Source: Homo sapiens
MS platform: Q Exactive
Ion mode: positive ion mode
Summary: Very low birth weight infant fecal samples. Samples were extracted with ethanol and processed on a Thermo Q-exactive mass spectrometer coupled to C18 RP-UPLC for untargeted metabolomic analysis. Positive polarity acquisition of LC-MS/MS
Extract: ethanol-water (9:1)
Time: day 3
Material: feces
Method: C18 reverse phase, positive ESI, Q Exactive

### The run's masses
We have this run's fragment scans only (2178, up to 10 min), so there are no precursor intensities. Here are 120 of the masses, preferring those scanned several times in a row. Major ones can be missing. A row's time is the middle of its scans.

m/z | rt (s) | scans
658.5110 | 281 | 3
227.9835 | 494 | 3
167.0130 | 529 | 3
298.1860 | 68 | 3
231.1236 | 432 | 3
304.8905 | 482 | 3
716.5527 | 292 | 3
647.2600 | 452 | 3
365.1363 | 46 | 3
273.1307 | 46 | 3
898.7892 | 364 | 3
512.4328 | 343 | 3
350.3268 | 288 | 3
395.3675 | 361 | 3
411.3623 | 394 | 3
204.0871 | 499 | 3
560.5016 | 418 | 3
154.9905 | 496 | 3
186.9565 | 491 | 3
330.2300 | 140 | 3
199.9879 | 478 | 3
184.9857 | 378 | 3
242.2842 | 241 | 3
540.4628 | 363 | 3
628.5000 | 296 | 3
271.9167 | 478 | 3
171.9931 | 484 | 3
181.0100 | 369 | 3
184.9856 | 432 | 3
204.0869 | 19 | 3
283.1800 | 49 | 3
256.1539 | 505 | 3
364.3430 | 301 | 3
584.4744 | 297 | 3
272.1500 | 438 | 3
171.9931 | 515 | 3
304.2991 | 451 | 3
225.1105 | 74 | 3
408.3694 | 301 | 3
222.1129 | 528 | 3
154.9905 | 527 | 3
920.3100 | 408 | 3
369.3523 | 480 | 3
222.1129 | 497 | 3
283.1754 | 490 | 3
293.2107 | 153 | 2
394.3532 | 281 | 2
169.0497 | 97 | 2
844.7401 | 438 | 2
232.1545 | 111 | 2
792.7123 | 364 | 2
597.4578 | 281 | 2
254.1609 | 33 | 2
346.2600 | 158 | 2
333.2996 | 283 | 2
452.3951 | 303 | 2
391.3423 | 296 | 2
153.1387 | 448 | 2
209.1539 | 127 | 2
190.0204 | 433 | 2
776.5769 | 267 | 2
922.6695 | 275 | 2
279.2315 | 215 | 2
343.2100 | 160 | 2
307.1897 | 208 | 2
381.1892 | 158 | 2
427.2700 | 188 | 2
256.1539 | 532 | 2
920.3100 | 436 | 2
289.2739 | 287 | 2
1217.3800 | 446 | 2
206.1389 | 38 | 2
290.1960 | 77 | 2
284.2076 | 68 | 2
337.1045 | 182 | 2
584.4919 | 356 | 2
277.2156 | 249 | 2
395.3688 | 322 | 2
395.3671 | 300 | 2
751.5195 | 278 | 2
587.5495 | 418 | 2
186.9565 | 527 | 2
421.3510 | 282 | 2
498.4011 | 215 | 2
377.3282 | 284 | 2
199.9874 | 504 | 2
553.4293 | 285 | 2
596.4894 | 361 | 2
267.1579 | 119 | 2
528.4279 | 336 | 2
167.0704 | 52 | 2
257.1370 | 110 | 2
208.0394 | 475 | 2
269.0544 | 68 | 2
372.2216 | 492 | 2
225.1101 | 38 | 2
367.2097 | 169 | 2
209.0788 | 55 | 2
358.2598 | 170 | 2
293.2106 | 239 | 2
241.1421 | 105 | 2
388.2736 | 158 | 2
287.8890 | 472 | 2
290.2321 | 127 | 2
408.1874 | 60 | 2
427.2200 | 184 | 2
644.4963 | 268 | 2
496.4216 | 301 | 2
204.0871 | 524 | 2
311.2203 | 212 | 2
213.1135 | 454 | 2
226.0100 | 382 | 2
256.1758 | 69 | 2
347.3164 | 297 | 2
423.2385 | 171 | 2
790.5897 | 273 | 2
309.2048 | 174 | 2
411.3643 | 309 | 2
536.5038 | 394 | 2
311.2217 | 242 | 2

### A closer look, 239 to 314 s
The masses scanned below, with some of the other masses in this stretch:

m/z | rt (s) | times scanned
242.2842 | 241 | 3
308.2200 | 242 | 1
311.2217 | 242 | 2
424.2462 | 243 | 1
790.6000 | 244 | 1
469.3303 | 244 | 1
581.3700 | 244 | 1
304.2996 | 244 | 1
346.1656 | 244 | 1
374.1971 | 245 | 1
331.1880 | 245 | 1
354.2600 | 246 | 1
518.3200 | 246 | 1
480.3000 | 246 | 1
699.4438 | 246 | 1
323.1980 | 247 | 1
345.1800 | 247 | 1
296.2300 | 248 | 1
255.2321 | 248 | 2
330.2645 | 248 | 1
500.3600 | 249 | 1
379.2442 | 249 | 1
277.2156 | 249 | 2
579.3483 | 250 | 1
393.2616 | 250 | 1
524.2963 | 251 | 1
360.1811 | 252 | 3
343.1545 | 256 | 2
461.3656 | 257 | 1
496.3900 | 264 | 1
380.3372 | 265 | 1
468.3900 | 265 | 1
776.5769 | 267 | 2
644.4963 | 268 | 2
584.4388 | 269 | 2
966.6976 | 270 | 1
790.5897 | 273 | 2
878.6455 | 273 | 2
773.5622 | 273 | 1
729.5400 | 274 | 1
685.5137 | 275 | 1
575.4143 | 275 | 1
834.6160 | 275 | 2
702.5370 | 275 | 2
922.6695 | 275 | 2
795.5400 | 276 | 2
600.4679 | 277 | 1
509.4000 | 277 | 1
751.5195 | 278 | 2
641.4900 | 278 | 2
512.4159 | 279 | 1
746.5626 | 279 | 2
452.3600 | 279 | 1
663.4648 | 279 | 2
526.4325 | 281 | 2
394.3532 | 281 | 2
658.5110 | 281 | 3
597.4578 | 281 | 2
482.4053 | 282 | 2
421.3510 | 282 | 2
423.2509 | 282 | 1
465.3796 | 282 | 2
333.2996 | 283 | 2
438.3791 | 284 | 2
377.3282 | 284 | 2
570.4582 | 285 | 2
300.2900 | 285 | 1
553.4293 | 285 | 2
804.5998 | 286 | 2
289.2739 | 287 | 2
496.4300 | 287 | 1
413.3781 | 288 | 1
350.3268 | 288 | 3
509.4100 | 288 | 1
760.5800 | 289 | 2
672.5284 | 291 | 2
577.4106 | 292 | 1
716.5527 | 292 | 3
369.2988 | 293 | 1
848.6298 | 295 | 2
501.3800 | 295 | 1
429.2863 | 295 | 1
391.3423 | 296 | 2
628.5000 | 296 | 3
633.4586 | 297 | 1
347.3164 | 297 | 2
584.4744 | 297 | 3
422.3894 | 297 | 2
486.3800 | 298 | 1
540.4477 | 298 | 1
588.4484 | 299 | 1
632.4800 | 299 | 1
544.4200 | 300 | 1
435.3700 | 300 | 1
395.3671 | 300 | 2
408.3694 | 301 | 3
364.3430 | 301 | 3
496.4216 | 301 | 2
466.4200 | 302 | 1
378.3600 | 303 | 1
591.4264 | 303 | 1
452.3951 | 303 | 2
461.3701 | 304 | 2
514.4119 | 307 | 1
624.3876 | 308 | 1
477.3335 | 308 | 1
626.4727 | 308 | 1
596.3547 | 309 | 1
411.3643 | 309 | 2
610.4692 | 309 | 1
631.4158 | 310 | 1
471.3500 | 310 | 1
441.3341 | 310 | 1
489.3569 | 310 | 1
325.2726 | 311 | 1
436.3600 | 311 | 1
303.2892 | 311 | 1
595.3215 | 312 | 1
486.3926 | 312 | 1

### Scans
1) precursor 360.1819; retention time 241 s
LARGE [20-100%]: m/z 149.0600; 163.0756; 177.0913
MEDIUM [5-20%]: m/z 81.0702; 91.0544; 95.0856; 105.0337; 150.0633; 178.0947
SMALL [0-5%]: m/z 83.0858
Likely formula C20H22O5 ([M+NH4]+, ion C20H26NO5+). Estimated probability 0.87.
Peaks: 81.0702 C6H9+; 83.0858 C6H11+; 91.0544 C7H7+; 95.0856 C7H11+; 105.0337 C7H5O+; 149.0600 C9H9O2+; 163.0756 C10H11O2+ loss of C10H15NO3; 177.0913 C11H13O2+ loss of C9H13NO3
Structure candidates for C20H22O5 [M+NH4]+, most likely first: Di(propylene glycol) dibenzoate, CC(COCC(C)OC(=O)c1ccccc1)OC(=O)c1ccccc1 (5%); O=C(CCc1ccccc1)OCCOCCOC(=O)c1ccccc1 (in silico) (5%); not listed (90%)

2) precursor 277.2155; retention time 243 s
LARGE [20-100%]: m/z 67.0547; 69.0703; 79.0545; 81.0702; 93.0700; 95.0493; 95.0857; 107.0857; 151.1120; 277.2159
Tentative composition C16H30NaO2+. This ion alone may not settle the call. Estimated probability 0.83.
Peaks: 67.0547 C5H7+; 69.0703 C5H9+; 79.0545 C6H7+; 81.0702 C6H9+ loss of C10H21NaO2; 93.0700 C7H9+; 95.0493 C6H7O+; 95.0857 C7H11+ loss of C9H19NaO2; 107.0857 C8H11+; 151.1120 C10H15O+; 277.2159 precursor

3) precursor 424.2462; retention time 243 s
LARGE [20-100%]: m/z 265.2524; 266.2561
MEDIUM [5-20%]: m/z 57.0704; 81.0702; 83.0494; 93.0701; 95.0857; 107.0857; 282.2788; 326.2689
Candidate ion formulas, none certain: C19H39NO7P+, score 0.51. The first would be C19H38NO7P as [M+H]+. Assuming C19H39NO7P+: peaks explained: 326.2689 C19H36NO3+, 282.2788 C18H36NO+, 265.2524 C18H33O+, 107.0857 C8H11+, 95.0857 C7H11+, 93.0701 C7H9+, 83.0494 C5H7O+, 81.0702 C6H9+, 57.0704 C4H9+. Losses from the precursor: H3PO4 to 326.2689.

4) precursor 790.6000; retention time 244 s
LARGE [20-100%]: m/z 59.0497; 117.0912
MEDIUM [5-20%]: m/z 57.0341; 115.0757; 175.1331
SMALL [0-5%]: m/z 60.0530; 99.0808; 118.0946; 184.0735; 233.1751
By mass alone: 59.0497 C3H7O+, 57.0341 C3H5O+.

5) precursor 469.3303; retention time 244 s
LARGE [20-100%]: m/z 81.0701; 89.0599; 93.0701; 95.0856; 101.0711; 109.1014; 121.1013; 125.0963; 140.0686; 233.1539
Candidate ion formulas, none certain: C25H45N2O6+, score 0.36. By mass alone: 121.1013 C9H13+, 109.1014 C8H13+, 101.0711 C4H9N2O+, 95.0856 C7H11+, 93.0701 C7H9+, 89.0599 C4H9O2+, 81.0701 C6H9+. Often a marker: 89.0599 (polyethylene glycol unit); isomers are possible.

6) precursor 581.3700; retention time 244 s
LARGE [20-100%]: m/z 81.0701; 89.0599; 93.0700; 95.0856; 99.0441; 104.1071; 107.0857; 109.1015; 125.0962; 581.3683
Tentative composition C30H54NaO9+. This ion alone may not settle the call. Estimated probability 0.64.
Peaks: 81.0701 C6H9+; 89.0599 C4H9O2+; 93.0700 C7H9+; 95.0856 C7H11+; 99.0441 C5H7O2+; 107.0857 C8H11+; 109.1015 C8H13+; 125.0962 C8H13O+; 581.3683 precursor

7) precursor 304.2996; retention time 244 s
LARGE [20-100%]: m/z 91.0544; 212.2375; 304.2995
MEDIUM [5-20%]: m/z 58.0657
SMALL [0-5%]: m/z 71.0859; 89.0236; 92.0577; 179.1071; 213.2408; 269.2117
Tentatively Benzododecinium, CCCCCCCCCCCC[N+](C)(C)Cc1ccccc1 or a related isomer (C21H38N, [M]+). Estimated probability 0.53. Likely class: Benzene and substituted derivatives.
Peaks: 58.0657 C3H8N+; 91.0544 C7H7+; 212.2375 C14H30N+ loss of C7H8; 304.2995 precursor

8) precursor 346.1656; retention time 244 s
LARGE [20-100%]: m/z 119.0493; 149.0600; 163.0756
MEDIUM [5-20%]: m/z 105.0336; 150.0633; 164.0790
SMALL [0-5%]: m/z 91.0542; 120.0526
Tentatively 2-(2-benzoyloxyethoxy)ethyl 4-methylbenzoate, Cc1ccc(C(=O)OCCOCCOC(=O)c2ccccc2)cc1 or a related isomer (C19H20O5, [M+NH4]+). Estimated probability 0.51. Likely class: Benzene and substituted derivatives.
Peaks: 105.0336 C7H5O+; 119.0493 C8H7O+; 149.0600 C9H9O2+ loss of C10H15NO3; 163.0756 C10H11O2+ loss of C9H13NO3
Structure candidates for C19H20O5 [M+NH4]+, most likely first: 2-(2-benzoyloxyethoxy)ethyl 4-methylbenzoate, Cc1ccc(C(=O)OCCOCCOC(=O)c2ccccc2)cc1 (39%); Cc1cccc(C(=O)OCCOCCOC(=O)c2ccccc2)c1 (in silico) (4%); not listed (57%)

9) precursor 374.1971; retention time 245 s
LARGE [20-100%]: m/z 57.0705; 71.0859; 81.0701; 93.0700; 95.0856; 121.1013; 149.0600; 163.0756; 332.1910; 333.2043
Likely formula C21H24O5 ([M+NH4]+, ion C21H28NO5+). Estimated probability 0.78.
Peaks: 57.0705 C4H9+; 71.0859 C5H11+; 81.0701 C6H9+; 93.0700 C7H9+; 95.0856 C7H11+; 121.1013 C9H13+; 149.0600 C9H9O2+; 163.0756 C10H11O2+

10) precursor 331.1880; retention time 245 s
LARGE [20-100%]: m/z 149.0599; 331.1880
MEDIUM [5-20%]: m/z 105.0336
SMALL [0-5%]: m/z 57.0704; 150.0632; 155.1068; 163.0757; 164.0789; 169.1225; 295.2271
[M+Na]+ of C18H28O4; best candidate, uncertain: 2-(2-heptoxyethoxy)ethyl benzoate, CCCCCCCOCCOCCOC(=O)c1ccccc1. Estimated probability 0.56.
Peaks: 105.0336 C7H5O+; 149.0599 C9H9O2+ loss of C9H19NaO2; 163.0757 C10H11O2+ loss of C8H17NaO2; 331.1880 precursor
Structure candidates for C18H28O4 [M+Na]+, most likely first: 2-(2-heptoxyethoxy)ethyl benzoate, CCCCCCCOCCOCCOC(=O)c1ccccc1 (56%); not listed (44%)

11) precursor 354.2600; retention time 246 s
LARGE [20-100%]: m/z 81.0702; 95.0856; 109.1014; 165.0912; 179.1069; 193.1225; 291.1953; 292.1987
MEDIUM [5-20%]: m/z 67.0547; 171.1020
By mass alone: 109.1014 C8H13+, 95.0856 C7H11+, 81.0702 C6H9+, 67.0547 C5H7+.

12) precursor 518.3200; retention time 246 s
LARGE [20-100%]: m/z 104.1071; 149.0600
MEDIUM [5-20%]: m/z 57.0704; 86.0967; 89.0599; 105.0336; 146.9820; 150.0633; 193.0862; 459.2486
Tentatively the lipid LPC 16:0 (C24H50NO7P, [M+Na]+). Estimated probability 0.69.
Peaks: 57.0704 C4H9+; 86.0967 C5H12N+; 104.1071 C5H14NO+; 105.0336 C7H5O+; 146.9820 C2H5NaO4P+; 149.0600 C9H9O2+; 193.0862 C11H13O3+; 459.2486 C21H41NaO7P+ loss of C3H9N

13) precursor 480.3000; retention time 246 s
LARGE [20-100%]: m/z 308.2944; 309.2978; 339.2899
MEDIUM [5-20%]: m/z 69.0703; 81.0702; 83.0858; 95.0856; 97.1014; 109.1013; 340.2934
By mass alone: 109.1013 C8H13+, 97.1014 C7H13+, 95.0856 C7H11+, 83.0858 C6H11+, 81.0702 C6H9+, 69.0703 C5H9+.

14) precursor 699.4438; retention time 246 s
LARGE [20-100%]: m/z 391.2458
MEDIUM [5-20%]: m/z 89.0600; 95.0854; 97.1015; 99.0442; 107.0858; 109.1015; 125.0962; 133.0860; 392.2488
Candidate ion formulas, none certain: C36H63N2O11+, score 0.09. By mass alone: 109.1015 C8H13+, 107.0858 C8H11+, 97.1015 C7H13+, 95.0854 C7H11+, 89.0600 C4H9O2+. Often a marker: 89.0600 (polyethylene glycol unit); isomers are possible.

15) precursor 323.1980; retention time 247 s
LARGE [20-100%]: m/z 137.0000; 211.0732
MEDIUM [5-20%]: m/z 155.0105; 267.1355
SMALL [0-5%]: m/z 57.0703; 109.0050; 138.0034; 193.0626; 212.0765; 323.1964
Likely butyl 3-dibutoxyphosphorylpropanoate, CCCCOC(=O)CCP(=O)(OCCCC)OCCCC (C15H31O5P, [M+H]+). Estimated probability 0.73. Likely class: Organic phosphonic acids and derivatives.
Peaks: 137.0000 C3H6O4P+ loss of C12H26O; 155.0105 C3H8O5P+ loss of C12H24; 193.0626 C7H14O4P+ loss of C8H18O; 211.0732 C7H16O5P+ loss of C8H16; 267.1355 C11H24O5P+ loss of C4H8; 323.1964 precursor
Structure candidates for C15H31O5P [M+H]+, most likely first: butyl 3-dibutoxyphosphorylpropanoate, CCCCOC(=O)CCP(=O)(OCCCC)OCCCC (73%); not listed (27%)

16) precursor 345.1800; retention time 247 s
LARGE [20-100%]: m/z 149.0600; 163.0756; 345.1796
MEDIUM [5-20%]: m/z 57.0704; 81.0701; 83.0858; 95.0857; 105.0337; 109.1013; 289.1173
Elutes with scan 15, and the two masses fit one molecule, C15H31O5P, as [M+H]+ there and [M+Na]+ here. [M+Na]+ of C15H31O5P; best candidate, uncertain: butyl 3-dibutoxyphosphorylpropanoate, CCCCOC(=O)CCP(=O)(OCCCC)OCCCC. Estimated probability 0.67. Likely class: Organic phosphonic acids and derivatives. This ion alone may not settle the call.
Peaks: 57.0704 C4H9+; 81.0701 C6H9+; 83.0858 C6H11+; 95.0857 C7H11+; 105.0337 C7H5O+; 109.1013 C8H13+; 149.0600 C9H9O2+; 163.0756 C10H11O2+; 289.1173 C11H23NaO5P+ loss of C4H8; 345.1796 precursor

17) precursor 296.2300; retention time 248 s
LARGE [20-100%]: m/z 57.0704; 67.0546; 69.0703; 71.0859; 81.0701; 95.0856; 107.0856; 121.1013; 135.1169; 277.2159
The ion is C18H31O3+. The selected precursor is its M+1 isotope peak. Estimated probability 0.98.

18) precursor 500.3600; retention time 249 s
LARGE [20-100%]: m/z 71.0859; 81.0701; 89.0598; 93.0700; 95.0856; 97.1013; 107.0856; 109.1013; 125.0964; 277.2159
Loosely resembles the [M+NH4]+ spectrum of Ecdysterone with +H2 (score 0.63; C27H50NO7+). Candidate ion formulas, none certain: C27H50NO7+, score 0.45. By mass alone: 109.1013 C8H13+, 107.0856 C8H11+, 97.1013 C7H13+, 95.0856 C7H11+, 93.0700 C7H9+, 89.0598 C4H9O2+, 81.0701 C6H9+, 71.0859 C5H11+. Often a marker: 89.0598 (polyethylene glycol unit); isomers are possible.

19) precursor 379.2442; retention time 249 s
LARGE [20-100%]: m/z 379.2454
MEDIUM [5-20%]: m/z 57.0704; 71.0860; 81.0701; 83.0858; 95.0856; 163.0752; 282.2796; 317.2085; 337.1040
Likely formula C20H36O5 ([M+Na]+, ion C20H36NaO5+). This scan alone may not settle the call. Estimated probability 0.71.
Peaks: 57.0704 C4H9+; 71.0860 C5H11+; 81.0701 C6H9+; 83.0858 C6H11+; 95.0856 C7H11+; 163.0752 C10H11O2+; 317.2085 C18H30NaO3+ loss of C2H6O2; 379.2454 precursor

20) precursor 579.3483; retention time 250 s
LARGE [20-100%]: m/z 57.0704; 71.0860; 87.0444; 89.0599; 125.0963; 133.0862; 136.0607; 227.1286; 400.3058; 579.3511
By mass alone: 89.0599 C4H9O2+, 87.0444 C4H7O2+, 71.0860 C5H11+, 57.0704 C4H9+. Often a marker: 89.0599 (polyethylene glycol unit); isomers are possible.

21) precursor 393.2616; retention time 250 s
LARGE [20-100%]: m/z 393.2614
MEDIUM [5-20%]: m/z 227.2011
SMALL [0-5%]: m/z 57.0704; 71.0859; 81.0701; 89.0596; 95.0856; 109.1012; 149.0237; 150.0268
Likely formula C21H38O5 ([M+Na]+, ion C21H38NaO5+). Estimated probability 0.79.
Peaks: 57.0704 C4H9+; 71.0859 C5H11+; 81.0701 C6H9+; 95.0856 C7H11+; 109.1012 C8H13+; 227.2011 C14H27O2+ loss of C7H11NaO3; 393.2614 precursor

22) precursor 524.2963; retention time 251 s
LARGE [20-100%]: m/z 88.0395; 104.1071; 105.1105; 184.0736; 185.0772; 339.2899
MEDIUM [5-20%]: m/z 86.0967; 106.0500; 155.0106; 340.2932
Tentative composition C24H47NO9P+. This scan alone may not settle the call. Estimated probability 0.73.
Peaks: 86.0967 C5H12N+; 88.0395 C3H6NO2+; 104.1071 C5H14NO+; 106.0500 C3H8NO3+; 155.0106 C3H8O5P+; 184.0736 C5H15NO4P+; 339.2899 C21H39O3+ loss of C3H8NO6P

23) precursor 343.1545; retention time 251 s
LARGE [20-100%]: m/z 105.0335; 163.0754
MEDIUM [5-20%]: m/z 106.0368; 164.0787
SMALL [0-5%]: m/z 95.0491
[M+H]+ of C20H22O5; best candidate, uncertain: Di(propylene glycol) dibenzoate, CC(COCC(C)OC(=O)c1ccccc1)OC(=O)c1ccccc1. Estimated probability 0.61. Likely class: Benzene and substituted derivatives.
Peaks: 105.0335 C7H5O+; 163.0754 C10H11O2+ loss of C10H12O3
Structure candidates for C20H22O5 [M+H]+, most likely first: Di(propylene glycol) dibenzoate, CC(COCC(C)OC(=O)c1ccccc1)OC(=O)c1ccccc1 (61%); 2-(2-benzoyloxypropoxy)propyl benzoate, CC(COC(=O)c1ccccc1)OCC(C)OC(=O)c1ccccc1 (11%); 3-(3-benzoyloxypropoxy)propyl benzoate, O=C(OCCCOCCCOC(=O)c1ccccc1)c1ccccc1 (10%); 2-(1-benzoyloxypropan-2-yloxy)propyl benzoate, CC(COC(=O)c1ccccc1)OC(C)COC(=O)c1ccccc1 (9%); not listed (9%)

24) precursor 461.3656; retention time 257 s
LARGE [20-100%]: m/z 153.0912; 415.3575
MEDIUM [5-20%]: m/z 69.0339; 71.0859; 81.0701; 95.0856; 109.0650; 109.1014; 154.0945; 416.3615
The ion is C29H49O4+. Estimated probability 0.99.
Peaks: 69.0339 C4H5O+; 71.0859 C5H11+; 81.0701 C6H9+; 95.0856 C7H11+; 109.0650 C7H9O+; 109.1014 C8H13+; 153.0912 C9H13O2+; 415.3575 C28H47O2+ loss of CH2O2

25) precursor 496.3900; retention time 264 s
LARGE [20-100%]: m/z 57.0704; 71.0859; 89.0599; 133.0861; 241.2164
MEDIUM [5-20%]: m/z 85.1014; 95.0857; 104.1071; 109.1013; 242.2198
By mass alone: 109.1013 C8H13+, 104.1071 C5H14NO+, 95.0857 C7H11+, 89.0599 C4H9O2+, 85.1014 C6H13+, 71.0859 C5H11+, 57.0704 C4H9+. Often a marker: 89.0599 (polyethylene glycol unit); isomers are possible.

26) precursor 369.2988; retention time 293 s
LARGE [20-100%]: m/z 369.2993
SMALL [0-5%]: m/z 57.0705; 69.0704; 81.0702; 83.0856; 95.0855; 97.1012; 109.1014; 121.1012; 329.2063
The ion is C22H41O4+. Estimated probability 1.00.
Peaks: 57.0705 C4H9+; 69.0704 C5H9+; 81.0702 C6H9+; 83.0856 C6H11+; 95.0855 C7H11+; 97.1012 C7H13+; 109.1014 C8H13+; 121.1012 C9H13+; 369.2993 precursor

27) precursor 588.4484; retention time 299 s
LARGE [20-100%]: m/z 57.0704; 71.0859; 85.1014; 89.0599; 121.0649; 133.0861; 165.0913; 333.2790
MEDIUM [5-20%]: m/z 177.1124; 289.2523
The ion is C32H62NO8+. Estimated probability 0.98.
Peaks: 57.0704 C4H9+; 71.0859 C5H11+; 85.1014 C6H13+; 121.0649 C8H9O+; 165.0913 C10H13O2+; 289.2523 C20H33O+

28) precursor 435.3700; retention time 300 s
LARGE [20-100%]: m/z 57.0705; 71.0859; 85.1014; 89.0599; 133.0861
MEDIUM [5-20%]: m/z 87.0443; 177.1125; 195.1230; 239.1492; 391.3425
Tentatively CCCCCCCCCCCCCCOCCOCCOCCOCCOCCO or a related isomer (C24H50O6, [M+H]+). Estimated probability 0.53. Likely class: Organooxygen compounds.
Peaks: 57.0705 C4H9+; 71.0859 C5H11+; 85.1014 C6H13+; 87.0443 C4H7O2+; 195.1230 C8H19O5+; 239.1492 C10H23O6+ loss of C14H28; 391.3425 C22H47O5+ loss of C2H4O

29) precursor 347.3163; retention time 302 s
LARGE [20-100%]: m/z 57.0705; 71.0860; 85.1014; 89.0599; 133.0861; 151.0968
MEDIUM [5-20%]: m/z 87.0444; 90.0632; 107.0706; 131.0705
Likely 2-[2-(2-tetradecoxyethoxy)ethoxy]ethanol, CCCCCCCCCCCCCCOCCOCCOCCO or a close isomer (C20H42O4, [M+H]+). Estimated probability 0.71. Likely class: Organooxygen compounds.
Peaks: 57.0705 C4H9+; 71.0860 C5H11+; 85.1014 C6H13+; 87.0444 C4H7O2+; 107.0706 C4H11O3+; 131.0705 C6H11O3+; 151.0968 C6H15O4+ loss of C14H28

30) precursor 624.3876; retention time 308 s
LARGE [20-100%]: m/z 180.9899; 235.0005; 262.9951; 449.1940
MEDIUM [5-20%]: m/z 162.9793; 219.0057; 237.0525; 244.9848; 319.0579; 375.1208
Tentative composition C30H59NO10P+. Estimated probability 0.67.
Peaks: 162.9793 C4H4O5P+; 180.9899 C4H6O6P+; 219.0057 C7H8O6P+; 235.0005 C7H8O7P+; 237.0525 C8H14O6P+; 244.9848 C8H6O7P+; 262.9951 C8H8O8P+; 319.0579 C12H16O8P+

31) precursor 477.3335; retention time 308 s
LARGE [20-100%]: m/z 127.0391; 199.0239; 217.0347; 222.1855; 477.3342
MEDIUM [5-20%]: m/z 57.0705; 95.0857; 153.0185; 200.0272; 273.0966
By mass alone: 95.0857 C7H11+, 57.0705 C4H9+.

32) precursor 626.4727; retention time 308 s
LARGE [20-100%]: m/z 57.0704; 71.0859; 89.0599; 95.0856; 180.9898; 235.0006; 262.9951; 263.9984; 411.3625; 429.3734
By mass alone: 95.0856 C7H11+, 89.0599 C4H9O2+, 71.0859 C5H11+, 57.0704 C4H9+. Often a marker: 89.0599 (polyethylene glycol unit); isomers are possible.

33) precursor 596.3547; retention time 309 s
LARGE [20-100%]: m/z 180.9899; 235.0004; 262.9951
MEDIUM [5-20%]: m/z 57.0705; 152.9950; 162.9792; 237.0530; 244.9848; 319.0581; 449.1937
Likely formula C28H51O10P ([M+NH4]+, ion C28H55NO10P+). Estimated probability 0.79.
Peaks: 57.0705 C4H9+; 152.9950 C3H6O5P+; 162.9792 C4H4O5P+; 180.9899 C4H6O6P+; 235.0004 C7H8O7P+; 237.0530 C8H14O6P+; 244.9848 C8H6O7P+; 262.9951 C8H8O8P+; 319.0581 C12H16O8P+
Structure candidates for C28H51O10P [M+NH4]+, most likely first: CCCCOC(=O)CC(C(=O)OCCCC)P(=O)(OCCCC)C(CC(=O)OCCCC)C(=O)OCCCC (in silico) (16%); not listed (84%)

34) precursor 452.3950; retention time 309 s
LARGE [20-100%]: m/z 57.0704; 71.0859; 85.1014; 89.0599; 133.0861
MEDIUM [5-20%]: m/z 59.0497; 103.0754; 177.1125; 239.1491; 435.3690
Comes out with scan 28, and the two masses fit one molecule, C24H50O6, as [M+H]+ there and [M+NH4]+ here. Tentatively CCCCCCCCCCCCCCOCCOCCOCCOCCOCCO or a related isomer (C24H50O6, [M+NH4]+). Estimated probability 0.55. Likely class: Organooxygen compounds.
Peaks: 57.0704 C4H9+; 59.0497 C3H7O+; 71.0859 C5H11+; 85.1014 C6H13+; 103.0754 C5H11O2+; 239.1491 C10H23O6+; 435.3690 C24H51O6+ loss of NH3

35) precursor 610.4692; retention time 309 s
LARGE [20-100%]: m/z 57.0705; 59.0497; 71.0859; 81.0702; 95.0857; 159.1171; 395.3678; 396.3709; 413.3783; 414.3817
Likely formula C35H60O7 ([M+NH4]+, ion C35H64NO7+). This ion alone may not settle the call. Estimated probability 0.77.
Peaks: 57.0705 C4H9+; 59.0497 C3H7O+; 71.0859 C5H11+; 81.0702 C6H9+; 95.0857 C7H11+; 159.1171 C12H15+; 413.3783 C29H49O+ loss of C6H15NO6

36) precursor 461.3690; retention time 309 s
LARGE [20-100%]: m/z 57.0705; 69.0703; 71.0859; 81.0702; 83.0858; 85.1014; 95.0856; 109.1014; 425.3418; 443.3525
By mass alone: 109.1014 C8H13+, 95.0856 C7H11+, 85.1014 C6H13+, 83.0858 C6H11+, 81.0702 C6H9+, 71.0859 C5H11+, 69.0703 C5H9+, 57.0705 C4H9+.

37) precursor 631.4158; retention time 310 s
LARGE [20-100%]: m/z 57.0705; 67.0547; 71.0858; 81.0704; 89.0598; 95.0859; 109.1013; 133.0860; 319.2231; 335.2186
By mass alone: 109.1013 C8H13+, 95.0859 C7H11+, 89.0598 C4H9O2+, 81.0704 C6H9+, 71.0858 C5H11+, 67.0547 C5H7+, 57.0705 C4H9+. Often a marker: 89.0598 (polyethylene glycol unit); isomers are possible.

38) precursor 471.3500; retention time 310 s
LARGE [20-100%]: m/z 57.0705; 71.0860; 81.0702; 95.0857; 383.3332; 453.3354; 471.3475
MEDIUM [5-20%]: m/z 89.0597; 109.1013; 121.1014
By mass alone: 121.1014 C9H13+, 109.1013 C8H13+, 95.0857 C7H11+, 89.0597 C4H9O2+, 81.0702 C6H9+, 71.0860 C5H11+, 57.0705 C4H9+. Often a marker: 89.0597 (polyethylene glycol unit); isomers are possible.

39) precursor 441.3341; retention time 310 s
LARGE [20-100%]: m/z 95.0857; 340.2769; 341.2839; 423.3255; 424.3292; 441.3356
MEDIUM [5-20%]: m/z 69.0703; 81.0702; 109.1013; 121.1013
Likely formula C29H44O3 ([M+H]+, ion C29H45O3+). Estimated probability 0.85.
Peaks: 69.0703 C5H9+; 81.0702 C6H9+; 95.0857 C7H11+; 109.1013 C8H13+; 121.1013 C9H13+; 340.2769 C24H36O+•; 341.2839 C24H37O+ loss of C5H8O2; 423.3255 C29H43O2+ loss of H2O; 441.3356 precursor

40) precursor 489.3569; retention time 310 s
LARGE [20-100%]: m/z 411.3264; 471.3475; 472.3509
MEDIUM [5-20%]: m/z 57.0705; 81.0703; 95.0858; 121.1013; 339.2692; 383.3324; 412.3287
Tentative composition C30H49O5+. Estimated probability 0.59.
Peaks: 57.0705 C4H9+; 81.0703 C6H9+; 95.0858 C7H11+; 121.1013 C9H13+; 339.2692 C24H35O+ loss of C6H14O4; 383.3324 C27H43O+ loss of C3H6O4; 411.3264 C28H43O2+ loss of C2H6O3; 471.3475 C30H47O4+ loss of H2O

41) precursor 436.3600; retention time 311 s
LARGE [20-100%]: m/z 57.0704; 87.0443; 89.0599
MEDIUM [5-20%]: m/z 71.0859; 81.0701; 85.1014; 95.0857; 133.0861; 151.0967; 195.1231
Likely formula C23H46O6 ([M+NH4]+, ion C23H50NO6+). Estimated probability 0.79.
Peaks: 57.0704 C4H9+; 71.0859 C5H11+; 81.0701 C6H9+; 85.1014 C6H13+; 87.0443 C4H7O2+; 95.0857 C7H11+; 151.0967 C6H15O4+; 195.1231 C8H19O5+
Structure candidates for C23H46O6 [M+NH4]+, most likely first: 2-[2-[2-(2-tridecoxyethoxy)ethoxy]ethoxy]ethyl acetate, CCCCCCCCCCCCCOCCOCCOCCOCCOC(C)=O (48%); not listed (52%)

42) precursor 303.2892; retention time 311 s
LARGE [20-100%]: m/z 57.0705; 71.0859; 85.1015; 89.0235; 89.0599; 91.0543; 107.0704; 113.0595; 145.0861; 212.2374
Likely formula C18H38O3 ([M+H]+, ion C18H39O3+). Estimated probability 0.95.
Peaks: 57.0705 C4H9+; 71.0859 C5H11+; 85.1015 C6H13+; 107.0704 C4H11O3+ loss of C14H28
Structure candidates for C18H38O3 [M+H]+, most likely first: 2-(2-tetradecoxyethoxy)ethanol, CCCCCCCCCCCCCCOCCOCCO (37%); not listed (63%)

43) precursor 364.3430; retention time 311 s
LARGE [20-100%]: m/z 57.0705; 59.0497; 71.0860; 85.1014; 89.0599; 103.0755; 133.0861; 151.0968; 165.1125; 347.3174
Appears at about the same time as scan 29, and together they fit one molecule, C20H42O4, as [M+H]+ there and [M+NH4]+ here. Without that clue: Tentatively 1-[2-[2-(2-methoxyethoxy)ethoxy]ethoxy]tridecane, CCCCCCCCCCCCCOCCOCCOCCOC or a related isomer (C20H42O4, [M+NH4]+). Estimated probability 0.61. Likely class: Organooxygen compounds.
Peaks: 57.0705 C4H9+; 59.0497 C3H7O+; 71.0860 C5H11+; 85.1014 C6H13+; 103.0755 C5H11O2+; 151.0968 C6H15O4+; 165.1125 C7H17O4+ loss of C13H29N; 347.3174 C20H43O4+ loss of NH3

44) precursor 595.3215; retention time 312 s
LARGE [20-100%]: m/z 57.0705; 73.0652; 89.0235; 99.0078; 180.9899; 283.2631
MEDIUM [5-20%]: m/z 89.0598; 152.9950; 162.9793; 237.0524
Tentative composition C28H52O11P+. Estimated probability 0.65.
Peaks: 57.0705 C4H9+; 73.0652 C4H9O+; 89.0235 C3H5O3+; 89.0598 C4H9O2+; 99.0078 C4H3O3+; 152.9950 C3H6O5P+; 162.9793 C4H4O5P+; 180.9899 C4H6O6P+; 237.0524 C8H14O6P+; 283.2631 C18H35O2+

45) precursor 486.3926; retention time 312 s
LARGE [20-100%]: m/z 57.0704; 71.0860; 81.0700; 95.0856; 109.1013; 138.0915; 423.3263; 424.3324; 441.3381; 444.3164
Candidate ion formulas, none certain: C31H52NO3+, score 0.30. By mass alone: 109.1013 C8H13+, 95.0856 C7H11+, 81.0700 C6H9+, 71.0860 C5H11+, 57.0704 C4H9+.

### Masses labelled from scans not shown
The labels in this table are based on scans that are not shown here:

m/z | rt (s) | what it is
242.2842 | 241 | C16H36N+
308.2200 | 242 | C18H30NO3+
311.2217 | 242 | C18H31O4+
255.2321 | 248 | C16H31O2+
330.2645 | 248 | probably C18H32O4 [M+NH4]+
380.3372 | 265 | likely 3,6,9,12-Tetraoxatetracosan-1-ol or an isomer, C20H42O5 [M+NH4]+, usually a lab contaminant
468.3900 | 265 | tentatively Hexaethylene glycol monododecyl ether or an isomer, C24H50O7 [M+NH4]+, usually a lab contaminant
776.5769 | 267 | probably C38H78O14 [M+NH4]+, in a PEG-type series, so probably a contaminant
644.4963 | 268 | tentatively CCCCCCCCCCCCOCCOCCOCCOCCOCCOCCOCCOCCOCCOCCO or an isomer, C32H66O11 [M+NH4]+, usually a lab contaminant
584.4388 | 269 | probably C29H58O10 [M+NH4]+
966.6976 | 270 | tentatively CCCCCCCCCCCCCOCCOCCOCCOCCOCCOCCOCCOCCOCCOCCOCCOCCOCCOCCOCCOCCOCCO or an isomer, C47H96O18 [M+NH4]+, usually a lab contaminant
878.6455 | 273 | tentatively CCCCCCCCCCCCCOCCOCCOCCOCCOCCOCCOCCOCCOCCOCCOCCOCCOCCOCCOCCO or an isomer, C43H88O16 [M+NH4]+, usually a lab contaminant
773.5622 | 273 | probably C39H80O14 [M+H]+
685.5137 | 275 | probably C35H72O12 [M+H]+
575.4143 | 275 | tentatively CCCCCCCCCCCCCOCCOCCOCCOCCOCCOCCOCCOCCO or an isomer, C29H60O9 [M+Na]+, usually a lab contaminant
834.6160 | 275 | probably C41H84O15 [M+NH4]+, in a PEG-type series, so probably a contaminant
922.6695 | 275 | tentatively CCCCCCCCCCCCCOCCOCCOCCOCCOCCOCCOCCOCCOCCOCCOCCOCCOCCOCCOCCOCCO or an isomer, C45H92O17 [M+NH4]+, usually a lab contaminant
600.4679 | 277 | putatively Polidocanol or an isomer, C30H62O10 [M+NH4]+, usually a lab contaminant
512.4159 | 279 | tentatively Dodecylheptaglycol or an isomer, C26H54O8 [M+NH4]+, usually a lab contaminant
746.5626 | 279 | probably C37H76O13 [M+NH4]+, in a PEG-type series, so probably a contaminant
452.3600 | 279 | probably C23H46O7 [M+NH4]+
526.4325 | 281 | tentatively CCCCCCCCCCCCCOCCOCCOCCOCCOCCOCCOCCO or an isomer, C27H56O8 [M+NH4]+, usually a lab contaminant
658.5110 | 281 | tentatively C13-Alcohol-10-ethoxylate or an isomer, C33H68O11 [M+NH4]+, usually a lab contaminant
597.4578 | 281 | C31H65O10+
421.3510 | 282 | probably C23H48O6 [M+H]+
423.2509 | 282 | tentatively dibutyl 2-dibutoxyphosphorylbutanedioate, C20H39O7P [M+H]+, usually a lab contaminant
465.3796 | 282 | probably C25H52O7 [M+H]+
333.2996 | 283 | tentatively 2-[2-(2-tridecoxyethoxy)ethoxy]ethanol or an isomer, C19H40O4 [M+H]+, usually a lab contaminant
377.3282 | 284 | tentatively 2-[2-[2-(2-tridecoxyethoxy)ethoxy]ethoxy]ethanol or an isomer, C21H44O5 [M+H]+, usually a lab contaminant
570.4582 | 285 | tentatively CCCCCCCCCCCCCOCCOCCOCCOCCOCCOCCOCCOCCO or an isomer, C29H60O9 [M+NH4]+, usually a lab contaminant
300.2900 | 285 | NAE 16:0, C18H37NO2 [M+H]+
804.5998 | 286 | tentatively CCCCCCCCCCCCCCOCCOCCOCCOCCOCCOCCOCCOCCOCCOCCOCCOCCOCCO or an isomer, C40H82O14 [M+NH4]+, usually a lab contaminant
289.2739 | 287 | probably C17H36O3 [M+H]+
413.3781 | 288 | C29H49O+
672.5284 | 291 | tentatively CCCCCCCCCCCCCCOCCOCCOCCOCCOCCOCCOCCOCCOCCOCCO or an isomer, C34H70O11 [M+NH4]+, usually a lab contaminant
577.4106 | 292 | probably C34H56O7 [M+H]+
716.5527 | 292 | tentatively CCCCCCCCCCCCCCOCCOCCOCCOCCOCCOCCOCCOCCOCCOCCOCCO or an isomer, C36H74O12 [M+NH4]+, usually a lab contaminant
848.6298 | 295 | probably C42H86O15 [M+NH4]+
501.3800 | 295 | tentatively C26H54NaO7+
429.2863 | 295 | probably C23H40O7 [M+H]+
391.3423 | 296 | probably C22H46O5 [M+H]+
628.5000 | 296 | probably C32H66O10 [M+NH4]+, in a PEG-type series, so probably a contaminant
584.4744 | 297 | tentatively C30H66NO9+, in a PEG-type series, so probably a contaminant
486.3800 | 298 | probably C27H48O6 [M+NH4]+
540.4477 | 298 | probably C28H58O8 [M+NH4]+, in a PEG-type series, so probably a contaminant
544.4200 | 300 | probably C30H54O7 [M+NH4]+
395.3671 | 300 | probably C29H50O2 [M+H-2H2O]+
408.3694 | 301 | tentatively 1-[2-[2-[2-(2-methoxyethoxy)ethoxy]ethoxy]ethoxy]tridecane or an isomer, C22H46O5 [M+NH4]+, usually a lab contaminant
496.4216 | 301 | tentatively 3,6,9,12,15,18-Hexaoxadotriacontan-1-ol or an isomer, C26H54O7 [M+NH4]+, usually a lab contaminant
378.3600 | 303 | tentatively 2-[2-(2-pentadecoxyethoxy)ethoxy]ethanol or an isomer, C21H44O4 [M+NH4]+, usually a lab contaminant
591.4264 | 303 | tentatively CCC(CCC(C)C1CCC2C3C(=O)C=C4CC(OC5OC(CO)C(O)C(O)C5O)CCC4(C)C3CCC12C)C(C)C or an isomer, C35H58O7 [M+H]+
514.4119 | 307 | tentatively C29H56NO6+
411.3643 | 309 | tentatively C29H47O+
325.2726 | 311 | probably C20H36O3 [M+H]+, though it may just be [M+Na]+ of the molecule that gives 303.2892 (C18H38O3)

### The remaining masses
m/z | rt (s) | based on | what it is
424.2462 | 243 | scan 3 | not assigned
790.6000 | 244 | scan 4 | not assigned
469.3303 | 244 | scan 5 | not assigned
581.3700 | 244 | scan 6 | tentatively C30H54NaO9+
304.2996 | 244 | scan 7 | tentatively Benzododecinium or an isomer, C21H38N [M]+, usually a lab contaminant
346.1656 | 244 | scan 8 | tentatively 2-(2-benzoyloxyethoxy)ethyl 4-methylbenzoate or an isomer, C19H20O5 [M+NH4]+, usually a lab contaminant
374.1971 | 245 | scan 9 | probably C21H24O5 [M+NH4]+
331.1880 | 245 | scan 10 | tentatively 2-(2-heptoxyethoxy)ethyl benzoate, C18H28O4 [M+Na]+, usually a lab contaminant
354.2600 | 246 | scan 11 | not assigned
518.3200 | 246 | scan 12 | tentatively LPC 16:0, C24H50NO7P [M+Na]+
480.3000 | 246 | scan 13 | not assigned
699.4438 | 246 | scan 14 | not assigned
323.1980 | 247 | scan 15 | likely butyl 3-dibutoxyphosphorylpropanoate, C15H31O5P [M+H]+, usually a lab contaminant
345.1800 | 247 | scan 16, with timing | probably [M+Na]+ of the molecule that gives 323.1980 (likely butyl 3-dibutoxyphosphorylpropanoate), usually a lab contaminant
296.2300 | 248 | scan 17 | perhaps an isotope peak of C18H31O3+
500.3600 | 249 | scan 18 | not assigned
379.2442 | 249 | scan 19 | probably C20H36O5 [M+Na]+
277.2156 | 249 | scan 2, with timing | tentatively C16H30NaO2+, though it may just be [M+H-2H2O]+ of the molecule that gives 330.2645 (C18H32O4)
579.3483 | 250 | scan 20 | not assigned
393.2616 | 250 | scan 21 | probably C21H38O5 [M+Na]+
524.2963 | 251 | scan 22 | tentatively C24H47NO9P+
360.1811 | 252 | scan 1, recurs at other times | probably C20H22O5 [M+NH4]+ (perhaps background, or a peak's tail)
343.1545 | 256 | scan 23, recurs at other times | tentatively Di(propylene glycol) dibenzoate, C20H22O5 [M+H]+, usually a lab contaminant (perhaps background, or a peak's tail)
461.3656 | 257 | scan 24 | C29H49O4+
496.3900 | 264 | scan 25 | not assigned
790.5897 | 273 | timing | probably [M+NH4]+ of the molecule that gives 773.5622 (C39H80O14)
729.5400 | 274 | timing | probably [M+H]+ of the molecule that gives 746.5626 (C37H76O13), in a PEG-type series, so probably a contaminant
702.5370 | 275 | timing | probably [M+NH4]+ of the molecule that gives 685.5137 (C35H72O12)
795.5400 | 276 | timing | probably [M+Na]+ of the molecule that gives 773.5622 (C39H80O14)
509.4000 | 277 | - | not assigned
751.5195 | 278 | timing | probably [M+Na]+ of the molecule that gives 746.5626 (C37H76O13), in a PEG-type series, so probably a contaminant
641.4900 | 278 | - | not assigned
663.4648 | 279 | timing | probably [M+Na]+ of the molecule that gives 658.5110 (tentatively C13-Alcohol-10-ethoxylate or an isomer), usually a lab contaminant
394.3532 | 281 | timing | probably [M+NH4]+ of the molecule that gives 377.3282 (C21H44O5), usually a lab contaminant
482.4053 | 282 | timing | probably [M+NH4]+ of the molecule that gives 465.3796 (C25H52O7)
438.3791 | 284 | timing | probably [M+NH4]+ of the molecule that gives 421.3510 (C23H48O6)
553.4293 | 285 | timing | probably [M+H]+ of the molecule that gives 570.4582 (tentatively CCCCCCCCCCCCCOCCOCCOCCOCCOCCOCCOCCOCCO or an isomer), usually a lab contaminant
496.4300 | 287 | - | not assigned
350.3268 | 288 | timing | probably [M+NH4]+ of the molecule that gives 333.2996 (tentatively 2-[2-(2-tridecoxyethoxy)ethoxy]ethanol or an isomer), usually a lab contaminant
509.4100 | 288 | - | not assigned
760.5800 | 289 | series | likely an ethoxylated polymer, in a series 44.026 Da apart in neutral mass
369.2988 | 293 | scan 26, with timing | C22H41O4+, though it may just be [M+Na]+ of the molecule that gives 347.3164 (likely 2-[2-(2-tetradecoxyethoxy)ethoxy]ethanol or an isomer), usually a lab contaminant
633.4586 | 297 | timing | probably [M+Na]+ of the molecule that gives 628.5000 (C32H66O10), in a PEG-type series, so probably a contaminant
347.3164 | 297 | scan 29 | likely 2-[2-(2-tetradecoxyethoxy)ethoxy]ethanol or an isomer, C20H42O4 [M+H]+, usually a lab contaminant
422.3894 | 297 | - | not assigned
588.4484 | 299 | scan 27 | C32H62NO8+
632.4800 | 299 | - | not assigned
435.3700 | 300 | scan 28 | tentatively CCCCCCCCCCCCCCOCCOCCOCCOCCOCCO or an isomer, C24H50O6 [M+H]+, usually a lab contaminant
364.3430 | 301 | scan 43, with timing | tentatively 1-[2-[2-(2-methoxyethoxy)ethoxy]ethoxy]tridecane or an isomer, C20H42O4 [M+NH4]+, usually a lab contaminant, though it may just be [M+NH4]+ of the molecule that gives 347.3164 (likely 2-[2-(2-tetradecoxyethoxy)ethoxy]ethanol or an isomer), usually a lab contaminant
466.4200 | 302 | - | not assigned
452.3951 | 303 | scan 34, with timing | probably [M+NH4]+ of the molecule that gives 435.3700 (tentatively CCCCCCCCCCCCCCOCCOCCOCCOCCOCCO or an isomer), usually a lab contaminant
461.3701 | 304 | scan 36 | not assigned
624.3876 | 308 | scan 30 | tentatively C30H59NO10P+
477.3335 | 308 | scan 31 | not assigned
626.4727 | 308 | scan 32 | not assigned
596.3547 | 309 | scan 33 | probably C28H51O10P [M+NH4]+
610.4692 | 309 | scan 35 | probably C35H60O7 [M+NH4]+
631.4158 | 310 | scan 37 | not assigned
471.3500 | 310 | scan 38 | not assigned
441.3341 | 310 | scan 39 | probably C29H44O3 [M+H]+
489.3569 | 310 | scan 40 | tentatively C30H49O5+
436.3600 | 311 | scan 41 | probably C23H46O6 [M+NH4]+
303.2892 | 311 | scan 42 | probably C18H38O3 [M+H]+
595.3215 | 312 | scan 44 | tentatively C28H52O11P+
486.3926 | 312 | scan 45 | not assigned

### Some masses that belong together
- At 247 s, 2 masses probably come from one molecule, likely butyl 3-dibutoxyphosphorylpropanoate (C15H31O5P), usually a lab contaminant: 323.1980 [M+H]+ and 345.1800 [M+Na]+.
- At 273 s, 3 masses probably come from one molecule, C39H80O14: 773.5622 [M+H]+, 795.5400 [M+Na]+ and 790.5897 [M+NH4]+.
- At 275 s, 2 masses probably come from one molecule, C35H72O12: 685.5137 [M+H]+ and 702.5370 [M+NH4]+.
- At 279 s, 3 masses probably come from one molecule, C37H76O13, in a PEG-type series, so probably a contaminant: 746.5626 [M+NH4]+, 729.5400 [M+H]+ and 751.5195 [M+Na]+.
- At 281 s, 2 masses probably come from one molecule, tentatively C13-Alcohol-10-ethoxylate or an isomer (C33H68O11), usually a lab contaminant: 658.5110 [M+NH4]+ and 663.4648 [M+Na]+.
- At 282 s, 2 masses probably come from one molecule, C23H48O6: 421.3510 [M+H]+ and 438.3791 [M+NH4]+.
- At 282 s, 2 masses probably come from one molecule, C25H52O7: 465.3796 [M+H]+ and 482.4053 [M+NH4]+.
- At 283 s, 2 masses probably come from one molecule, tentatively 2-[2-(2-tridecoxyethoxy)ethoxy]ethanol or an isomer (C19H40O4), usually a lab contaminant: 333.2996 [M+H]+ and 350.3268 [M+NH4]+.
- At 284 s, 2 masses probably come from one molecule, tentatively 2-[2-[2-(2-tridecoxyethoxy)ethoxy]ethoxy]ethanol or an isomer (C21H44O5), usually a lab contaminant: 377.3282 [M+H]+ and 394.3532 [M+NH4]+.
- At 285 s, 2 masses probably come from one molecule, tentatively CCCCCCCCCCCCCOCCOCCOCCOCCOCCOCCOCCOCCO or an isomer (C29H60O9), usually a lab contaminant: 570.4582 [M+NH4]+ and 553.4293 [M+H]+.
- At 296 s, 2 masses probably come from one molecule, C32H66O10, in a PEG-type series, so probably a contaminant: 628.5000 [M+NH4]+ and 633.4586 [M+Na]+.
- At 300 s, 2 masses probably come from one molecule, tentatively CCCCCCCCCCCCCCOCCOCCOCCOCCOCCO or an isomer (C24H50O6), usually a lab contaminant: 435.3700 [M+H]+ and 452.3951 [M+NH4]+.